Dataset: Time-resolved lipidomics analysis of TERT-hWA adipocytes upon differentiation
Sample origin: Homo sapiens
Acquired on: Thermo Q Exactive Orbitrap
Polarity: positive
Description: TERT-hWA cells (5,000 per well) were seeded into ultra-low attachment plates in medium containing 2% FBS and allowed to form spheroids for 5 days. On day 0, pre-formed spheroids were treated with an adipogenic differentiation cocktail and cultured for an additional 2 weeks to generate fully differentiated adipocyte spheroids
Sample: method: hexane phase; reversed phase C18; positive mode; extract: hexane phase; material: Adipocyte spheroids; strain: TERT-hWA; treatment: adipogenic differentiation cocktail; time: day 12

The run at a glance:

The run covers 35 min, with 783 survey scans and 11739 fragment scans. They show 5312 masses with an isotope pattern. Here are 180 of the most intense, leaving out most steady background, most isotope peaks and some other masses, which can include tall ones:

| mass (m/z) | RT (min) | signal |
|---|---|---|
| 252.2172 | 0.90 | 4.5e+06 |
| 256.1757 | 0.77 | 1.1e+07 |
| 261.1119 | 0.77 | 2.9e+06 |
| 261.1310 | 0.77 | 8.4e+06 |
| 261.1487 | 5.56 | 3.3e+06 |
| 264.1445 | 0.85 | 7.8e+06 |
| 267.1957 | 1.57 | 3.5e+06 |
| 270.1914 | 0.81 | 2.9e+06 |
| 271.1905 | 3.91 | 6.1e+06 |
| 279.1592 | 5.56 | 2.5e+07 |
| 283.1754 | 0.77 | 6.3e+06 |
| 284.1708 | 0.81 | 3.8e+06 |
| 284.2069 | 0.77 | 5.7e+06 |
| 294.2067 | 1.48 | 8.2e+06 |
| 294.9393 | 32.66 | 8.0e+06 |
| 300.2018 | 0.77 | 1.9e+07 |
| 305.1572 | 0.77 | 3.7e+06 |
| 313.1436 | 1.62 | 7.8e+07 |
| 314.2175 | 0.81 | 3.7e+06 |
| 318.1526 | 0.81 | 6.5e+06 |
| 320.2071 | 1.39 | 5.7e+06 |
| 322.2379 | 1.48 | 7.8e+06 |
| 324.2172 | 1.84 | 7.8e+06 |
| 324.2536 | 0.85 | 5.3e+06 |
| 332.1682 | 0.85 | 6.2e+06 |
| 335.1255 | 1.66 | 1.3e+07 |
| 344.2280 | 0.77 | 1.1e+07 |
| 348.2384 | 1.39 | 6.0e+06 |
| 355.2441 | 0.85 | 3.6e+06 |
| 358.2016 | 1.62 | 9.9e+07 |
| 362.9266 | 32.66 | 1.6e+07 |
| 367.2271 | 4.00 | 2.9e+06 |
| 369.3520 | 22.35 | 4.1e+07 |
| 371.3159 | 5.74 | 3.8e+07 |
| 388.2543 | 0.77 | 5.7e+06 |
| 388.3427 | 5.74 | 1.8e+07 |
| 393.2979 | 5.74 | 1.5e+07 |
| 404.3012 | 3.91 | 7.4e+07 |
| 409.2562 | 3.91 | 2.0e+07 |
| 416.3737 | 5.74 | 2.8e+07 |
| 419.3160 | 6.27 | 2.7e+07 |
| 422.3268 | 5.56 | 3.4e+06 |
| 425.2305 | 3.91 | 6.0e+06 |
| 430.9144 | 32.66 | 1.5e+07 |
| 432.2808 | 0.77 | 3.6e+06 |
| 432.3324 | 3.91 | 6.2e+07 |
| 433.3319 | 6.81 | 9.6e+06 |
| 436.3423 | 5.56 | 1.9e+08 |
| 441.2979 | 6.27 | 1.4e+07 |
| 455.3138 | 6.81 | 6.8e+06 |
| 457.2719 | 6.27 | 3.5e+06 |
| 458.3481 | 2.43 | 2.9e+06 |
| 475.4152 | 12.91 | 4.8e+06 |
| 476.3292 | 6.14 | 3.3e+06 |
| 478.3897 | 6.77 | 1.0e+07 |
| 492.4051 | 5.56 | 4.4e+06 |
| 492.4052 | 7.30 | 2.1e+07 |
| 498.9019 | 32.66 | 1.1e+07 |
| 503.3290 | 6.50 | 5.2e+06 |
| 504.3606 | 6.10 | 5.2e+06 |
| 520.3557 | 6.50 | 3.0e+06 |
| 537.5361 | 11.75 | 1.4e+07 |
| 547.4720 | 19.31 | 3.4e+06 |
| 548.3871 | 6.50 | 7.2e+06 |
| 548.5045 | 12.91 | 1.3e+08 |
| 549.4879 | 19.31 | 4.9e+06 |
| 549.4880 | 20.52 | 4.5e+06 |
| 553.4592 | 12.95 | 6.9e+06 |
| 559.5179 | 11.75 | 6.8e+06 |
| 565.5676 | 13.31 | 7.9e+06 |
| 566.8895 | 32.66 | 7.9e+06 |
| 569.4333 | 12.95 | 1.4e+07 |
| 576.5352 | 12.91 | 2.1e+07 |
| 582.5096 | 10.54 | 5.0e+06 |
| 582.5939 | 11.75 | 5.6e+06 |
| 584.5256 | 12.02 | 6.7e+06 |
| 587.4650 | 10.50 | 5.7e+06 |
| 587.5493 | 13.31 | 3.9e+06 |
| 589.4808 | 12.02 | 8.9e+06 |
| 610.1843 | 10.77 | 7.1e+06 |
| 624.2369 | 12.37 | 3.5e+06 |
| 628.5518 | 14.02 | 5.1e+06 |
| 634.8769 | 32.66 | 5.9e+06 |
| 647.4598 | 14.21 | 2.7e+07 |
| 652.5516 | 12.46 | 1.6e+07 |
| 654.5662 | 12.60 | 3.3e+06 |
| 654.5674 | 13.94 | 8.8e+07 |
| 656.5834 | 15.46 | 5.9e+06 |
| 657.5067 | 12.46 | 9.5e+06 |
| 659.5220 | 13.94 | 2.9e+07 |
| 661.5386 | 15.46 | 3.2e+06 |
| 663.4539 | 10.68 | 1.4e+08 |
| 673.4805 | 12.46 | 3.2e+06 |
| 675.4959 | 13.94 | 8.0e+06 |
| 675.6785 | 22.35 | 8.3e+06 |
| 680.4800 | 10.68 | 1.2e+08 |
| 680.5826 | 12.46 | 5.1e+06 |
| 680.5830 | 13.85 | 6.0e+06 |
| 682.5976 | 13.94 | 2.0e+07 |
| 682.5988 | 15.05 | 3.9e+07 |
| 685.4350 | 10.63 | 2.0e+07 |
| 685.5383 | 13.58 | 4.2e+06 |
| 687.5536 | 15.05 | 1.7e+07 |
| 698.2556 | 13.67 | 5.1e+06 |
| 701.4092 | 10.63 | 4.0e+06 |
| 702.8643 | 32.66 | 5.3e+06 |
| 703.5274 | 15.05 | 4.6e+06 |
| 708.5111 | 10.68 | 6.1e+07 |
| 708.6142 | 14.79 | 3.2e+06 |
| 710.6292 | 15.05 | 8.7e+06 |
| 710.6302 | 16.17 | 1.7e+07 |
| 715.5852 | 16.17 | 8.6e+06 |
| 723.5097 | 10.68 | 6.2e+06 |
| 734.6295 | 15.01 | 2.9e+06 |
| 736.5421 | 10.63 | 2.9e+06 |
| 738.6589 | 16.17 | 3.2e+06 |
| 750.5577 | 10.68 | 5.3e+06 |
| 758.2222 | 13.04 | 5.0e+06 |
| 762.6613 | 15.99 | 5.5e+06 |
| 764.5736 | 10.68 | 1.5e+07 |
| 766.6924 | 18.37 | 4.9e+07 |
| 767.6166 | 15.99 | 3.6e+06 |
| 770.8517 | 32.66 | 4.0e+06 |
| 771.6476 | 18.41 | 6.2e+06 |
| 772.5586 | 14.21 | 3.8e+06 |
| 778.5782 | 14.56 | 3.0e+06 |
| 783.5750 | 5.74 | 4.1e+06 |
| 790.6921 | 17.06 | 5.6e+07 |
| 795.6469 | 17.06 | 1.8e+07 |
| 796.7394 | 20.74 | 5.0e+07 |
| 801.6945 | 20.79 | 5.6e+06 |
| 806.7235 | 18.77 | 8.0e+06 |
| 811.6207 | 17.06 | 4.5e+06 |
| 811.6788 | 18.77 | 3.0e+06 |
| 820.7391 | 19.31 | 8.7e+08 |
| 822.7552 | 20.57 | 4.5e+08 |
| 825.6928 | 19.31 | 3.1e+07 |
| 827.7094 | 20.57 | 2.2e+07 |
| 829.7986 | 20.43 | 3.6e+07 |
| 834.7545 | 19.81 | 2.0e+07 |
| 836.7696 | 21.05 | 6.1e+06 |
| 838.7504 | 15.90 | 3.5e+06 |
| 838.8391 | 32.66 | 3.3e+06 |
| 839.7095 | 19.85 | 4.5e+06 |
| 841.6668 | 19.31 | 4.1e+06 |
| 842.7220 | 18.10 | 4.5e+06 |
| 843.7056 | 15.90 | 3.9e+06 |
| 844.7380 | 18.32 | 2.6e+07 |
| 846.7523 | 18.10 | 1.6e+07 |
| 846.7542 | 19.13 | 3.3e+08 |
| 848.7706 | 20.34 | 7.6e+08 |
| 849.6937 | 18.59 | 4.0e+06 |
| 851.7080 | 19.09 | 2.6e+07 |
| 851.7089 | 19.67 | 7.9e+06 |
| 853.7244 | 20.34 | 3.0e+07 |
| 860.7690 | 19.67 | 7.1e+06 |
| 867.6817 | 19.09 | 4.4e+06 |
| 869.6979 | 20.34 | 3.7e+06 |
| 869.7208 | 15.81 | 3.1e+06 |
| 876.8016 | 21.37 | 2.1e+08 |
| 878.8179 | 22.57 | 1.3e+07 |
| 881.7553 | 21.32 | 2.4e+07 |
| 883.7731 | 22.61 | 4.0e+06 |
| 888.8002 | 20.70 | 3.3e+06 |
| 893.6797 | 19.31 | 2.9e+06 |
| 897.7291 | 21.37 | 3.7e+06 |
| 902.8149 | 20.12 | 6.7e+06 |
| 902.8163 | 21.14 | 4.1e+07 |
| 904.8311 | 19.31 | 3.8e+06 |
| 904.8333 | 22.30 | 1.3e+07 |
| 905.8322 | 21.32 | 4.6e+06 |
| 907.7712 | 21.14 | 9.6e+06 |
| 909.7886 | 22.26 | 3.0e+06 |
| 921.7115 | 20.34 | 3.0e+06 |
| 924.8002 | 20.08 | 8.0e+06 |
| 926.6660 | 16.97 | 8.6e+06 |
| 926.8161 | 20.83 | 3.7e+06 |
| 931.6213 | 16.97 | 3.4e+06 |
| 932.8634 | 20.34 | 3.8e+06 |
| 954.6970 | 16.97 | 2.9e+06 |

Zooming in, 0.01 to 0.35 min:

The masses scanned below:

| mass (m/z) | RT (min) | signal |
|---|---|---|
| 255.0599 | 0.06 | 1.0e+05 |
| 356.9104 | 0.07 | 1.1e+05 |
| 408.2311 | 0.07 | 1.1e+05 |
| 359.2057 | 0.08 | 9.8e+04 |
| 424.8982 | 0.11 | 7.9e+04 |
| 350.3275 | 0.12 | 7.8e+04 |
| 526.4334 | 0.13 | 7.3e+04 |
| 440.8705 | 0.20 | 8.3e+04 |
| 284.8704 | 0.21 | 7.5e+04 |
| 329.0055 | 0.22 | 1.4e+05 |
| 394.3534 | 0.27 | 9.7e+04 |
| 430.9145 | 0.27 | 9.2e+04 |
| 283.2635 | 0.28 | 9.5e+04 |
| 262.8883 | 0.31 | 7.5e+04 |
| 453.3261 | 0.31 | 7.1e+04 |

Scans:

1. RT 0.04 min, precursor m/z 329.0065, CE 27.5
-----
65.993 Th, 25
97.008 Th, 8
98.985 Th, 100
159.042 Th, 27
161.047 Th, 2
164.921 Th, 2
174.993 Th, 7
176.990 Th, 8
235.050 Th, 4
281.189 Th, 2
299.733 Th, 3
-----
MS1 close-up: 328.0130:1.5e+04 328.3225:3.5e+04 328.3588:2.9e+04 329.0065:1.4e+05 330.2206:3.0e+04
Tentative composition C9H19Cl3O4P+. The selected precursor is its M+2 isotope peak.

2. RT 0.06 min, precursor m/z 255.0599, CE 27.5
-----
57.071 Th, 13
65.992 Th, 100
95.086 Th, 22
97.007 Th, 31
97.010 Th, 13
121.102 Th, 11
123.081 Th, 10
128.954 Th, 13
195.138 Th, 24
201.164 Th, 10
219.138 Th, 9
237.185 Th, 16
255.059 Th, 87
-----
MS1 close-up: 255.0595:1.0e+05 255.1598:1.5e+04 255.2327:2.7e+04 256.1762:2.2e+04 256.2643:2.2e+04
Formula: undetermined. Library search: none.

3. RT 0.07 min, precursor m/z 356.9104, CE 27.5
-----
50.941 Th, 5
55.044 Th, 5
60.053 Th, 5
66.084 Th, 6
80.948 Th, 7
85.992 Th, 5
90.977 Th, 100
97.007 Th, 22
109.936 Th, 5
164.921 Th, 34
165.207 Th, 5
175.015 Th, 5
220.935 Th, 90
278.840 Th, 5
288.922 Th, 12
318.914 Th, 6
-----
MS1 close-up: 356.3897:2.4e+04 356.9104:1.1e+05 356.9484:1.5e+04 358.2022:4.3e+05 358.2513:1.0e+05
Reads as inorganic or metal-containing ion. This scan alone may not settle the call. Estimated probability 0.78.

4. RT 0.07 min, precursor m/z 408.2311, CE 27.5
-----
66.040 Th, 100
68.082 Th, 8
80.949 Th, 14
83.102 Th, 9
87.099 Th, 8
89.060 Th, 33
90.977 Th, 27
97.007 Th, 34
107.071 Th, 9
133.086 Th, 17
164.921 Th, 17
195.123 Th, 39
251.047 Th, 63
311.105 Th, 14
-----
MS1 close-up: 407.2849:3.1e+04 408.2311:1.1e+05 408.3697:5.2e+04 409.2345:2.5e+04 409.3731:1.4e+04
Fragments with one fitting formula: 133.086 C6H13O3+, 107.071 C4H11O3+, 89.060 C4H9O2+. Possible markers: 133.086 (polyethylene glycol unit), 89.060 (polyethylene glycol unit). Formula: undetermined. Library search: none.

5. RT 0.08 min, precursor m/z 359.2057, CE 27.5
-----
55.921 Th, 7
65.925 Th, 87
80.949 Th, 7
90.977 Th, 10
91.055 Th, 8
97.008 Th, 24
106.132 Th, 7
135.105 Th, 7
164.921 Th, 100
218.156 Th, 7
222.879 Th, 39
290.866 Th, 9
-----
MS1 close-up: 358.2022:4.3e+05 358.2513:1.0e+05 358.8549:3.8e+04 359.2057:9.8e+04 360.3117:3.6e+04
Tentative composition C21H28NO4+. The selected precursor is its M+1 isotope peak.

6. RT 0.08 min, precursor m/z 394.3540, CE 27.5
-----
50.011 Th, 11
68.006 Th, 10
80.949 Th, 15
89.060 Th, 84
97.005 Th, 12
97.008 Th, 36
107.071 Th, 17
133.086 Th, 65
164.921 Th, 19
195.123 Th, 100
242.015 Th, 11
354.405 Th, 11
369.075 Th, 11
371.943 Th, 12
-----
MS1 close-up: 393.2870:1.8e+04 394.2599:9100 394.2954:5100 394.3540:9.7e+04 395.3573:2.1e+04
Likely formula C21H44O5 ([M+NH4]+, ion C21H48NO5+). Estimated probability 0.87. Class: Organooxygen compounds.
Chance of each structure for C21H44O5 [M+NH4]+: 2-[2-[2-(2-tridecoxyethoxy)ethoxy]ethoxy]ethanol, CCCCCCCCCCCCCOCCOCCOCCOCCO, p=0.23; CCCCCCCCCCCC(C)OCCOCCOCCOCCO (in silico), p=0.04; something else, p=0.73
Annotated peaks: m/z 107.071 C4H11O3+; m/z 195.123 C8H19O5+

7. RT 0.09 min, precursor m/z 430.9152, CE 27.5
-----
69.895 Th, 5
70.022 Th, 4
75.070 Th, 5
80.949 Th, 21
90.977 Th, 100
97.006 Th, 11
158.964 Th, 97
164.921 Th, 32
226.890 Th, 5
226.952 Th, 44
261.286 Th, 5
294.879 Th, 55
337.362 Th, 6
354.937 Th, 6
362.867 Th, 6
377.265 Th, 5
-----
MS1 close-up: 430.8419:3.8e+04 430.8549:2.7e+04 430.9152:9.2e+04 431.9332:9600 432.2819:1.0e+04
Reads as salt cluster ion. Estimated probability 0.84.

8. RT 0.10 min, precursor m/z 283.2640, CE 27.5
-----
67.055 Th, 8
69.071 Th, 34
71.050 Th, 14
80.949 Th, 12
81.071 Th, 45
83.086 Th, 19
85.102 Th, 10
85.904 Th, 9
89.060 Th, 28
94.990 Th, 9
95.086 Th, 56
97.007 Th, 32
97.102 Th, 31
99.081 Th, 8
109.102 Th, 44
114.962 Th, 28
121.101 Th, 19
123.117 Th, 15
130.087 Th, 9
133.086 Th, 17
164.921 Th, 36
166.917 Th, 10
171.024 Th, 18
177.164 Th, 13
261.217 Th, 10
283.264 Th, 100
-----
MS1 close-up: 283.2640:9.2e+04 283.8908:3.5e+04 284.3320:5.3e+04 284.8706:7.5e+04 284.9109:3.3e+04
Likely formula C18H34O2 ([M+H]+, ion C18H35O2+). Estimated probability 0.87.
Annotated peaks: m/z 67.055 C5H7+; m/z 69.071 C5H9+; m/z 71.050 C4H7O+; m/z 81.071 C6H9+; m/z 83.086 C6H11+; m/z 85.102 C6H13+; m/z 95.086 C7H11+; m/z 97.102 C7H13+; m/z 99.081 C6H11O+; m/z 109.102 C8H13+; m/z 121.101 C9H13+; m/z 123.117 C9H15+; m/z 283.264 precursor

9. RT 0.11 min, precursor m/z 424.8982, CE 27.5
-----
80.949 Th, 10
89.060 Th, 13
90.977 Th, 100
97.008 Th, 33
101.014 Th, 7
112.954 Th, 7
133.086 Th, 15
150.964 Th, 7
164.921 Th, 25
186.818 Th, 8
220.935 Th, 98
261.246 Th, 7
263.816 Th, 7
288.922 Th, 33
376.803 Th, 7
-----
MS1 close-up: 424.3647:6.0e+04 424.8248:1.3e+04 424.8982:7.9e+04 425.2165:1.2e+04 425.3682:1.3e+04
Reads as inorganic or metal-containing ion. This scan alone may not settle the call. Estimated probability 0.78.

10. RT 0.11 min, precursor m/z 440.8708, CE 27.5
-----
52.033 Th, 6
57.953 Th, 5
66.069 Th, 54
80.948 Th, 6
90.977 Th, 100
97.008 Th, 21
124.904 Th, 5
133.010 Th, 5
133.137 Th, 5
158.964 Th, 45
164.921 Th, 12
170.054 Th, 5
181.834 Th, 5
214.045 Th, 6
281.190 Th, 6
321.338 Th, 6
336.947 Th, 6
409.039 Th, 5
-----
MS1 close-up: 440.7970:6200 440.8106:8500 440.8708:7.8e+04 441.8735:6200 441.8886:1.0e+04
Reads as inorganic or metal-containing ion. Estimated probability 0.80.

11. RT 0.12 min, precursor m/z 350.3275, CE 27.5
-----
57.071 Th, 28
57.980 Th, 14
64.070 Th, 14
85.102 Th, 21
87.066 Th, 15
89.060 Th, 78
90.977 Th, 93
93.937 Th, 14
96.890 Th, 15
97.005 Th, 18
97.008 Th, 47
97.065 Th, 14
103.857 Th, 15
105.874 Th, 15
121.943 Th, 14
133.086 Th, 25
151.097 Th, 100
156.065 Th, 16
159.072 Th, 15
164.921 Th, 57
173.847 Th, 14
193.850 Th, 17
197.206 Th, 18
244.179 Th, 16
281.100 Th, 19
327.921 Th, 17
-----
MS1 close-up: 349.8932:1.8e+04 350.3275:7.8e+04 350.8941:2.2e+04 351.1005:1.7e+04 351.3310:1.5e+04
Likely formula C19H40O4 ([M+NH4]+, ion C19H44NO4+). Some main peaks are unassigned, so the spectrum may be mixed.

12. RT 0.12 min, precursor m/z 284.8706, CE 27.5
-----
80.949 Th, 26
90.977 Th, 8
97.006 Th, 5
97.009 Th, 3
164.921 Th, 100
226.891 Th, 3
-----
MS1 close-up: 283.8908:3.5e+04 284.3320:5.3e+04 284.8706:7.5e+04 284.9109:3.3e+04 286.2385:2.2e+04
Reads as inorganic or metal-containing ion. Estimated probability 0.80. The spectrum may be mixed.

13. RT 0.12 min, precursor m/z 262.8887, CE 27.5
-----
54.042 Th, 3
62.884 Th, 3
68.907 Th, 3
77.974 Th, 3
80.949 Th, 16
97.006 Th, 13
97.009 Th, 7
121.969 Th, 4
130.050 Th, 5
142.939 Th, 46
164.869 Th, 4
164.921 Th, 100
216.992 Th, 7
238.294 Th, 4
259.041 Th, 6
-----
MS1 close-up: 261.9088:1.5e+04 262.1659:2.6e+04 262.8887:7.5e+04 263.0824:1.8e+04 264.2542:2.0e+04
Reads as inorganic or metal-containing ion. Estimated probability 0.80.

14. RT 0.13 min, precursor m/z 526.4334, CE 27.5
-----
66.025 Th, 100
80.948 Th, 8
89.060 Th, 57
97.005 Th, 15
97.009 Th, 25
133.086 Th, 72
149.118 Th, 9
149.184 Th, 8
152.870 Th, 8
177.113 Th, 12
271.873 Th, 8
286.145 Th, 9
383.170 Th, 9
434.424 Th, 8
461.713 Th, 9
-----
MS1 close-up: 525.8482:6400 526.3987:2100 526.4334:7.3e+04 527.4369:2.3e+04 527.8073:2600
Likely formula C27H56O8 ([M+NH4]+, ion C27H60NO8+). This scan alone may not settle the call. Estimated probability 0.78.
Chance of each structure for C27H56O8 [M+NH4]+: CCCCCCCCCCCCCOCCOCCOCCOCCOCCOCCOCCO, p=0.32; CC(C)CCCCCCCCCCOCCOCCOCCOCCOCCOCCOCCO, p=0.04; something else, p=0.64
Annotated peaks: m/z 149.118 C7H17O3+

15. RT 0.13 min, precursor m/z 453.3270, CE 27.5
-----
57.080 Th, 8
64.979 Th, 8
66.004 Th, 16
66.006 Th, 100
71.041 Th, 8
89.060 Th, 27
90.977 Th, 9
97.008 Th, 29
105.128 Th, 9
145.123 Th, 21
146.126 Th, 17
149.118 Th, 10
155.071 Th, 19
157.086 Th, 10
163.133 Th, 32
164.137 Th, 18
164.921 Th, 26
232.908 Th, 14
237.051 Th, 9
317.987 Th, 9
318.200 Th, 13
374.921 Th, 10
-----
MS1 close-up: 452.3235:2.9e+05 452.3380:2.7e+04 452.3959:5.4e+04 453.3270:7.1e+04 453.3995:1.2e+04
Ion formula C22H46NO8+; adduct and structure open. The selected precursor is its M+1 isotope peak.

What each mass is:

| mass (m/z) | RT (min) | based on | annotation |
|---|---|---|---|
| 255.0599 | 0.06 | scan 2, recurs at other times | unknown (perhaps background, or a peak's tail) |
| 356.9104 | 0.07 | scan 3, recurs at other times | probably an inorganic or metal-containing ion (perhaps background, or a peak's tail) |
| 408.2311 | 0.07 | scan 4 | unknown |
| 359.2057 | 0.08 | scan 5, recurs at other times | perhaps an isotope peak of C21H28NO4+ (perhaps background, or a peak's tail) |
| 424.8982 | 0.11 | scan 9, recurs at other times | probably an inorganic or metal-containing ion (perhaps background, or a peak's tail) |
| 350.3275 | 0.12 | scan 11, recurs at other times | probably C19H40O4 [M+NH4]+ (the spectrum may be mixed) (perhaps background, or a peak's tail) |
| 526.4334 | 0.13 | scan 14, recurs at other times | probably C27H56O8 [M+NH4]+ (perhaps background, or a peak's tail) |
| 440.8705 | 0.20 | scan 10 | probably an inorganic or metal-containing ion |
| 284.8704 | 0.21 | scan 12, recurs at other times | probably an inorganic or metal-containing ion (perhaps background, or a peak's tail) |
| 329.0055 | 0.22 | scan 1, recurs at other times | perhaps an isotope peak of C9H19Cl3O4P+ (perhaps background, or a peak's tail) |
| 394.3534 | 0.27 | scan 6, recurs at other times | probably C21H44O5 [M+NH4]+ (perhaps background, or a peak's tail) |
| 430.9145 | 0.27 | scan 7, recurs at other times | probably a salt cluster ion (perhaps background, or a peak's tail) |
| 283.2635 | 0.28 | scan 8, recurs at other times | probably C18H34O2 [M+H]+ (perhaps background, or a peak's tail) |
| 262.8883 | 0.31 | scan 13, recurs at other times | probably an inorganic or metal-containing ion (perhaps background, or a peak's tail) |
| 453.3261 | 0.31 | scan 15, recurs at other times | perhaps an isotope peak of C22H46NO8+ (perhaps background, or a peak's tail) |